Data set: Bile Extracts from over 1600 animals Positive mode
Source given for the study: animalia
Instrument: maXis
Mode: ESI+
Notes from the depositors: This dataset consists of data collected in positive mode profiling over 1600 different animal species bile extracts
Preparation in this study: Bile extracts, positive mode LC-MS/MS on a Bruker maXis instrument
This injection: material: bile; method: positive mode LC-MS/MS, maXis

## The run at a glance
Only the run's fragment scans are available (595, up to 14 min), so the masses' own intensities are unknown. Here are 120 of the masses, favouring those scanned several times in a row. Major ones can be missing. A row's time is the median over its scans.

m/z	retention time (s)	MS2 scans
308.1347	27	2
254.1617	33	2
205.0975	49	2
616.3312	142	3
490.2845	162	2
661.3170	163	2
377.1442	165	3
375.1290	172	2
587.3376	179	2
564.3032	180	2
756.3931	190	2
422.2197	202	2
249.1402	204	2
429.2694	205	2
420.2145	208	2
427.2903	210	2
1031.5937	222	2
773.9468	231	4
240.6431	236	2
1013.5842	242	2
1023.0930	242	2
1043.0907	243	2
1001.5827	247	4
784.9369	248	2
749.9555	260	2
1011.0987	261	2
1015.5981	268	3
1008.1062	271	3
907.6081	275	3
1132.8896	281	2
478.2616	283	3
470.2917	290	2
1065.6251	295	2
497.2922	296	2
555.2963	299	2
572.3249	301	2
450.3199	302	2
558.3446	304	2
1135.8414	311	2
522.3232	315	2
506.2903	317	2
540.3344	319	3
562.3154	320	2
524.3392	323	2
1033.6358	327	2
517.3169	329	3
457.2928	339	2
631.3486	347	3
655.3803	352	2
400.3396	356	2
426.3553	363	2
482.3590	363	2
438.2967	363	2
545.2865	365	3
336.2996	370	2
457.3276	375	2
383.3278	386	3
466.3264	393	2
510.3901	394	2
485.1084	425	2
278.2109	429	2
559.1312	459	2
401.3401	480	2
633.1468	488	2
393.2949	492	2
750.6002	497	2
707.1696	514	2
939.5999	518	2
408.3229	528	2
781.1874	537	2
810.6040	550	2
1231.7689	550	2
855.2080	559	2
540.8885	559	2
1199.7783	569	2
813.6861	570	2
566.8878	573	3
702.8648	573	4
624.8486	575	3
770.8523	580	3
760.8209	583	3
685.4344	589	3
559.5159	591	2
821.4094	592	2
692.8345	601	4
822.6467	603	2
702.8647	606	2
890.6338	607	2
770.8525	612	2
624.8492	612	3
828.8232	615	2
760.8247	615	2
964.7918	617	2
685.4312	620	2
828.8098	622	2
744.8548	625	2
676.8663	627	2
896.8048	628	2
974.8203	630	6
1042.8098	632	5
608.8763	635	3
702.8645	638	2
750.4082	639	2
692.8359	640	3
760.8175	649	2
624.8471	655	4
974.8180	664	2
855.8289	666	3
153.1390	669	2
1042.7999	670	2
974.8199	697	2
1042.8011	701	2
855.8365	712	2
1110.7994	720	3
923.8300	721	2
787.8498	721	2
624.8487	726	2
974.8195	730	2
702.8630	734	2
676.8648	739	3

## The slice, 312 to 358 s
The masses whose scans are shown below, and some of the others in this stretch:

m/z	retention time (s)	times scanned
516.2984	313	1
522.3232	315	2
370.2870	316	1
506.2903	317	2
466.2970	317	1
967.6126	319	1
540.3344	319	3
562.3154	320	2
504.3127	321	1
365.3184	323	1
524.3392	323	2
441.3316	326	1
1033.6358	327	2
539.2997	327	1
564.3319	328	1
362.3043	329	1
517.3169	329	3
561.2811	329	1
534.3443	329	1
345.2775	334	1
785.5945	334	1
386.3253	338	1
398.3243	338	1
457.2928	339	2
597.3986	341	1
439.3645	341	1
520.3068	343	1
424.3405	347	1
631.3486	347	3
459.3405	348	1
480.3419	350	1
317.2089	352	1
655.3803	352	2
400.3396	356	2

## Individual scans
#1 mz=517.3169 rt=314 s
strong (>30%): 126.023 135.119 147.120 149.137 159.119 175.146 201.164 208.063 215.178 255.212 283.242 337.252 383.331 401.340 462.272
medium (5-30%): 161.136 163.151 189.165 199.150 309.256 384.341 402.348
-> The ion is C27H49O7S+. A better scan would help confirm this.

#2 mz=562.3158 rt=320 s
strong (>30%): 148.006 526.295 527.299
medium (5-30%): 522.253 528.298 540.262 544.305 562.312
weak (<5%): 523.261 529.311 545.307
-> Tentative composition C29H49NNaO6S+. A better scan would help confirm this.
Peak formulas, by exact mass:
m/z 562.312 C29H49NNaO6S+ precursor
m/z 544.305 C29H47NNaO5S+ (loss of H2O)
m/z 148.006 C4H6NO3S+

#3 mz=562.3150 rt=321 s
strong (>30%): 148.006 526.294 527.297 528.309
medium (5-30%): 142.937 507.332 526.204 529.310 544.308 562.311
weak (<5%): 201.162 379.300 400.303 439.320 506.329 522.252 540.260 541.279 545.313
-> Tentative composition C29H49NNaO6S+. Likely class: Steroids and steroid derivatives.
Chance of each structure for C29H49NO6S [M+Na]+:
0.07 CC(=CCCC(C)C1CCC2C3C(O)CC4CC(O)CCC4(C)C3CCC12C)C(=O)NCCS(=O)(=O)O (in silico)
0.05 CCC1C(=O)C2C3CCC(C(C)CC(C)C(=O)NCCS(=O)(=O)O)C3(C)CCC2C2(C)CCC(O)CC12
0.88 other
Peak formulas, by exact mass:
m/z 544.308 C29H47NNaO5S+ (loss of H2O)
m/z 148.006 C4H6NO3S+

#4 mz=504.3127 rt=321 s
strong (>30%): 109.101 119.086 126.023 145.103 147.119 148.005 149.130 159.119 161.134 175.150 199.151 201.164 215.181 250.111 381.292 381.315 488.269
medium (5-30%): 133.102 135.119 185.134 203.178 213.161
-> By mass alone: 161.134 C12H17+, 133.102 C10H13+, 119.086 C9H11+.

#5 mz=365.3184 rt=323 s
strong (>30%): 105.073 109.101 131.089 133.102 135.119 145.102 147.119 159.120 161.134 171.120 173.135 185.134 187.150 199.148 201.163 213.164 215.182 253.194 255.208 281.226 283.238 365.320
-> Tentative composition C27H41+. This ion alone may not settle the call.
Peak formulas, by exact mass:
m/z 365.320 C27H41+ precursor
m/z 281.226 C21H29+ (loss of C6H12)
m/z 253.194 C19H25+
m/z 213.164 C16H21+
m/z 201.163 C15H21+
m/z 199.148 C15H19+
m/z 187.150 C14H19+
m/z 185.134 C14H17+
m/z 161.134 C12H17+
m/z 145.102 C11H13+
m/z 133.102 C10H13+
m/z 109.101 C8H13+

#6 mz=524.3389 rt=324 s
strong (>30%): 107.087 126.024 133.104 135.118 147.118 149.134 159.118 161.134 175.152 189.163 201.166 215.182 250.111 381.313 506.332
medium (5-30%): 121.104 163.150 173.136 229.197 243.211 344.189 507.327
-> The ion is C29H50NO5S+. Likely class: Steroids and steroid derivatives.
Peak formulas, by exact mass:
m/z 506.332 C29H48NO4S+ (loss of H2O)
m/z 344.189 C17H30NO4S+
m/z 250.111 C10H20NO4S+
m/z 243.211 C18H27+
m/z 229.197 C17H25+
m/z 215.182 C13H27S+
m/z 189.163 C14H21+
m/z 175.152 C10H23S+
m/z 173.136 C10H21S+
m/z 163.150 C12H19+
m/z 161.134 C12H17+
m/z 159.118 C12H15+
m/z 147.118 C11H15+
m/z 135.118 C10H15+
m/z 133.104 C7H17S+
m/z 107.087 C8H11+

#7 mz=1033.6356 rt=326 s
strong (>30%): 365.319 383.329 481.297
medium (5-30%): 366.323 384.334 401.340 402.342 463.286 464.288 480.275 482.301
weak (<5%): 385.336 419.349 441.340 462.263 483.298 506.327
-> Tentative composition C54H97O14S2+.
Peak formulas, by exact mass:
m/z 401.340 C27H45O2+
m/z 383.329 C27H43O+
m/z 365.319 C27H41+

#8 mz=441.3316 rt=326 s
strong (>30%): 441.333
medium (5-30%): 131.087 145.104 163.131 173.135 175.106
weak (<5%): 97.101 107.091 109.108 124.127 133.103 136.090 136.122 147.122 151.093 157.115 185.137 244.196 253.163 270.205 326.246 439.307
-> Tentative composition C27H46NaO3+. This ion alone may not settle the call.

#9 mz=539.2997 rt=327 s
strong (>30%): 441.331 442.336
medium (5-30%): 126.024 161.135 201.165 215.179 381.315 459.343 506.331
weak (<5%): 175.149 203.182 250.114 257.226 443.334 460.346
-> C27H48NaO7S+; most likely C27H48O7S as [M+Na]+. No structure assigned.

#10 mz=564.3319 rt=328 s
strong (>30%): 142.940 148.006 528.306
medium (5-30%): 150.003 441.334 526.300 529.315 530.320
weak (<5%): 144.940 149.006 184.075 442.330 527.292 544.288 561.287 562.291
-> The ion is C29H51NNaO6S+. A better scan would help confirm this.

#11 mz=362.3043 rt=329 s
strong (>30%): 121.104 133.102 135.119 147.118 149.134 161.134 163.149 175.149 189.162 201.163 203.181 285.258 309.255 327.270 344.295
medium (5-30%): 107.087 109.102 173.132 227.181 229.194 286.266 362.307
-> The ion is C23H40NO2+.

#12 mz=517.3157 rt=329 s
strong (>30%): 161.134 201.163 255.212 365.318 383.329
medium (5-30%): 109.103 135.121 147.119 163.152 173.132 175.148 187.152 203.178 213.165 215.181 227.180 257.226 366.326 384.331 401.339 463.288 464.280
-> Elutes with scan 9, and the two masses fit one molecule, C27H48O7S, as [M+Na]+ there and [M+H]+ here. The ion is then C27H49O7S+.
Peak formulas, by exact mass:
m/z 463.288 C27H43O4S+ (loss of 3 H2O)
m/z 257.226 C19H29+
m/z 255.212 C19H27+
m/z 227.180 C17H23+
m/z 215.181 C16H23+
m/z 213.165 C16H21+
m/z 203.178 C15H23+
m/z 201.163 C15H21+
m/z 187.152 C11H23S+
m/z 175.148 C13H19+
m/z 173.132 C13H17+
m/z 161.134 C12H17+

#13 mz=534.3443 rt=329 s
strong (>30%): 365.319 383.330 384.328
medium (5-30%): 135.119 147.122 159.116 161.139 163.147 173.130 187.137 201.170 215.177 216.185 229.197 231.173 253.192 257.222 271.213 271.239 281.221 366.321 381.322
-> Elutes with scan 9, and together they fit one molecule, C27H48O7S, as [M+Na]+ there and [M+NH4]+ here. That would make the ion C27H52NO7S+.

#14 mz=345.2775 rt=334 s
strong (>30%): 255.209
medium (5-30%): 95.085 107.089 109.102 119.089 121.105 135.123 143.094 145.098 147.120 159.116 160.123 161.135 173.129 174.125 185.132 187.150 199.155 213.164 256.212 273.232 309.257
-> Tentative composition C23H37O2+.

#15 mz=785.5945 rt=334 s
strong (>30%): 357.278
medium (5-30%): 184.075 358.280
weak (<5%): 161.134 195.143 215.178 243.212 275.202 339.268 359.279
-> The ion is C48H81O8+. A better scan would help confirm this.
Peak formulas, by exact mass:
m/z 357.278 C24H37O2+

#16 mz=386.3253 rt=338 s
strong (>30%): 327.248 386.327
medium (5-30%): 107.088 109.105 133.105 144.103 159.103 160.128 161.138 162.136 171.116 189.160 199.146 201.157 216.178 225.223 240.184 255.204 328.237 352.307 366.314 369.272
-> Tentative composition C22H44NO4+.

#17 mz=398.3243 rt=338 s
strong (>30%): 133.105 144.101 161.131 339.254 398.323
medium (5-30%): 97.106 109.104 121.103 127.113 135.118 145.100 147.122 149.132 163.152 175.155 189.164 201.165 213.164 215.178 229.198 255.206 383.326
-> Losses from the precursor: C3H9N to 339.254. By mass alone: 135.118 C10H15+.

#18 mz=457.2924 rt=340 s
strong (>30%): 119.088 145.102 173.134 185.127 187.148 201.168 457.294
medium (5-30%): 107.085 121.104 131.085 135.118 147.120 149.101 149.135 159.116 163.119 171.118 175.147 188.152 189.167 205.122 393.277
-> Tentative composition C28H41O5+.

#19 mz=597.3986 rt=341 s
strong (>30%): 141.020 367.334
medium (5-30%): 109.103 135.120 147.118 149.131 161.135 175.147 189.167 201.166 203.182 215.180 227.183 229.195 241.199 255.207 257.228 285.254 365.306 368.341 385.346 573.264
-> The ion is C33H57O9+. A better scan would help confirm this.

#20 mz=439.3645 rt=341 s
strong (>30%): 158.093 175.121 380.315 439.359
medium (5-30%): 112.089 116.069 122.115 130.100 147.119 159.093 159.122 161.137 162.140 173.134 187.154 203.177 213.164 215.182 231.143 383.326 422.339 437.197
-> Losses from the precursor: NH3 to 422.339. Tentative formulas, best first: C24H47N4O3+ 0.69. The first would be C24H46N4O3 as [M+H]+. Under C24H47N4O3+: assigned product ions: 422.339 C24H44N3O3+, 383.326 C22H43N2O3+, 380.315 C23H42NO3+, 213.164 C16H21+, 203.177 C10H23N2O2+, 173.134 C13H17+, 159.093 C10H11N2+, 158.093 C6H12N3O2+. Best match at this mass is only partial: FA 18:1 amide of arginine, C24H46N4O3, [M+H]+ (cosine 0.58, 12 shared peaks). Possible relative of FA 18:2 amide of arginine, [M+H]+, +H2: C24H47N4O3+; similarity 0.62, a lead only.

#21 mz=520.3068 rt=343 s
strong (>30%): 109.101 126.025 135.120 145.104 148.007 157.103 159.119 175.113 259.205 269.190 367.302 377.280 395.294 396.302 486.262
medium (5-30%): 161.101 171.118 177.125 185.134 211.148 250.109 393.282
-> Tentative composition C29H46NO5S+.
Peak formulas, by exact mass:
m/z 396.302 C27H40O2+•
m/z 395.294 C27H39O2+
m/z 269.190 C19H25O+
m/z 259.205 C18H27O+
m/z 250.109 C13H16NO4+
m/z 211.148 C16H19+
m/z 185.134 C14H17+
m/z 175.113 C12H15O+
m/z 171.118 C13H15+
m/z 161.101 C8H17OS+
m/z 159.119 C9H19S+
m/z 157.103 C12H13+
m/z 148.007 C4H6NO3S+
m/z 109.101 C8H13+

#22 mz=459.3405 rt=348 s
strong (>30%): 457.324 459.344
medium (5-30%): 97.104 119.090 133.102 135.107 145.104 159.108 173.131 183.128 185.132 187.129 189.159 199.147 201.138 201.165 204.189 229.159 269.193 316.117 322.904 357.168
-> By mass alone: 133.102 C10H13+.

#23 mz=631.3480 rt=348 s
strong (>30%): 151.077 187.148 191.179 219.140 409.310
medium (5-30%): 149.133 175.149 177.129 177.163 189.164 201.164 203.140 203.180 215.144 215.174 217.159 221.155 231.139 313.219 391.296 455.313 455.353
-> Tentative composition C32H53N2NaO7P+. This ion alone may not settle the call.
Peak formulas, by exact mass:
m/z 313.219 C21H29O2+
m/z 231.139 C15H19O2+
m/z 221.155 C14H21O2+
m/z 219.140 C14H19O2+
m/z 217.159 C15H21O+
m/z 215.144 C15H19O+
m/z 203.180 C15H23+
m/z 201.164 C15H21+
m/z 189.164 C14H21+
m/z 187.148 C14H19+
m/z 177.129 C12H17O+
m/z 175.149 C13H19+
m/z 149.133 C11H17+

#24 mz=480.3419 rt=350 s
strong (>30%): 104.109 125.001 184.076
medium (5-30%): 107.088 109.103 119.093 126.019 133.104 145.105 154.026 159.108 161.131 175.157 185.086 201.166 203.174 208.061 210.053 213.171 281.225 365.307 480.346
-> Tentative composition C24H51NO6P+.

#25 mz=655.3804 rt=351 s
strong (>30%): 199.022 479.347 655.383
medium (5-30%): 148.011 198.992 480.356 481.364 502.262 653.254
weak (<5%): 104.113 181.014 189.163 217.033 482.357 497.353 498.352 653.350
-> C36H56NaO9+; most likely C36H56O9 as [M+Na]+. No structure assigned.
Peak formulas, by exact mass:
m/z 655.383 C36H56NaO9+ precursor
m/z 481.364 C30H50NaO3+
m/z 480.356 C30H49NaO3+•
m/z 479.347 C30H48NaO3+
m/z 199.022 C6H8NaO6+

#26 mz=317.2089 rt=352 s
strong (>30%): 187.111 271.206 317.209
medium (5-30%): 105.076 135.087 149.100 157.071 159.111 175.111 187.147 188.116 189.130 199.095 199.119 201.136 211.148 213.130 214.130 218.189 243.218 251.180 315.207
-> C20H29O3+; most likely C20H28O3 as [M+H]+. No structure assigned.
Chance of each structure for C20H28O3 [M+H]+:
0.15 Pisiferic acid, CC(C)c1cc2c(cc1O)C1(C(=O)O)CCCC(C)(C)C1CC2
0.07 12-Hydroxydehydroabietic Acid, CC(C)c1cc2c(cc1O)C1(C)CCCC(C)(C(=O)O)C1CC2
0.05 4beta-Carboxy-19-nortotarol, CC(C)c1c(O)ccc2c1CCC1C(C)(C(=O)O)CCCC21C
0.73 other
Peak formulas, by exact mass:
m/z 271.206 C19H27O+ (loss of CH2O2)
m/z 251.180 C19H23+
m/z 211.148 C16H19+
m/z 187.147 C14H19+
m/z 187.111 C13H15O+
m/z 175.111 C12H15O+

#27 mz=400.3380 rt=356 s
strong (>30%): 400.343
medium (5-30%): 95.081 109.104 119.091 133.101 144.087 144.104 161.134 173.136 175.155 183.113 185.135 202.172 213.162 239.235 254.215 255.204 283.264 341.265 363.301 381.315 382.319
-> The ion is C23H46NO4+. A better scan would help confirm this.

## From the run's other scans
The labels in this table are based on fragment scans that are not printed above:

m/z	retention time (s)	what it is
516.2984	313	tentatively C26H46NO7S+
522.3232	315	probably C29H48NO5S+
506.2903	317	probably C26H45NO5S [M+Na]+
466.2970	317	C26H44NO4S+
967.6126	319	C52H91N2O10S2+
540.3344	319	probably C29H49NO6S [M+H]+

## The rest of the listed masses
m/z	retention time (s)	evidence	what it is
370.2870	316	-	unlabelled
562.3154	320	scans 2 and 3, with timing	probably [M+Na]+ of the molecule that gives 540.3344 (C29H49NO6S)
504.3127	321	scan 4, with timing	probably [M+H-2H2O]+ of the molecule that gives 540.3344 (C29H49NO6S)
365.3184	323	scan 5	tentatively C27H41+
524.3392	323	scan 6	C29H50NO5S+
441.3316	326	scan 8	tentatively C27H46NaO3+
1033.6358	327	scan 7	tentatively C54H97O14S2+
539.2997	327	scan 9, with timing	probably [M+Na]+ of the molecule that gives 517.3169 (C27H48O7S)
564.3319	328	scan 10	probably C29H51NNaO6S+
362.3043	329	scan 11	probably C23H40NO2+
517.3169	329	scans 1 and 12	probably C27H48O7S [M+H]+
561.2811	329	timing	probably [M+2Na-H]+ of the molecule that gives 517.3169 (C27H48O7S)
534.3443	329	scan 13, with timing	probably [M+NH4]+ of the molecule that gives 517.3169 (C27H48O7S)
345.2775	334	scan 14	tentatively C23H37O2+
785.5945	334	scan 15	probably C48H81O8+
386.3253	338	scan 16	tentatively C22H44NO4+
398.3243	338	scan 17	unlabelled
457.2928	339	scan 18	tentatively C28H41O5+
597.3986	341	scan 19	probably C33H57O9+
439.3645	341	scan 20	unlabelled
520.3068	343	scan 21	tentatively C29H46NO5S+
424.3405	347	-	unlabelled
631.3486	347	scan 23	tentatively C32H53N2NaO7P+
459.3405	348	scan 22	unlabelled
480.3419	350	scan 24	tentatively C24H51NO6P+
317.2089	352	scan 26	probably C20H28O3 [M+H]+
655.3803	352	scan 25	probably C36H56O9 [M+Na]+
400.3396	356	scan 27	probably C23H46NO4+

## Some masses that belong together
- At 319 s, 3 masses probably come from one molecule, C29H49NO6S: 540.3344 [M+H]+, 562.3154 [M+Na]+ and 504.3127 [M+H-2H2O]+.
- At 329 s, 4 masses probably come from one molecule, C27H48O7S: 517.3169 [M+H]+, 539.2997 [M+Na]+, 534.3443 [M+NH4]+ and 561.2811 [M+2Na-H]+.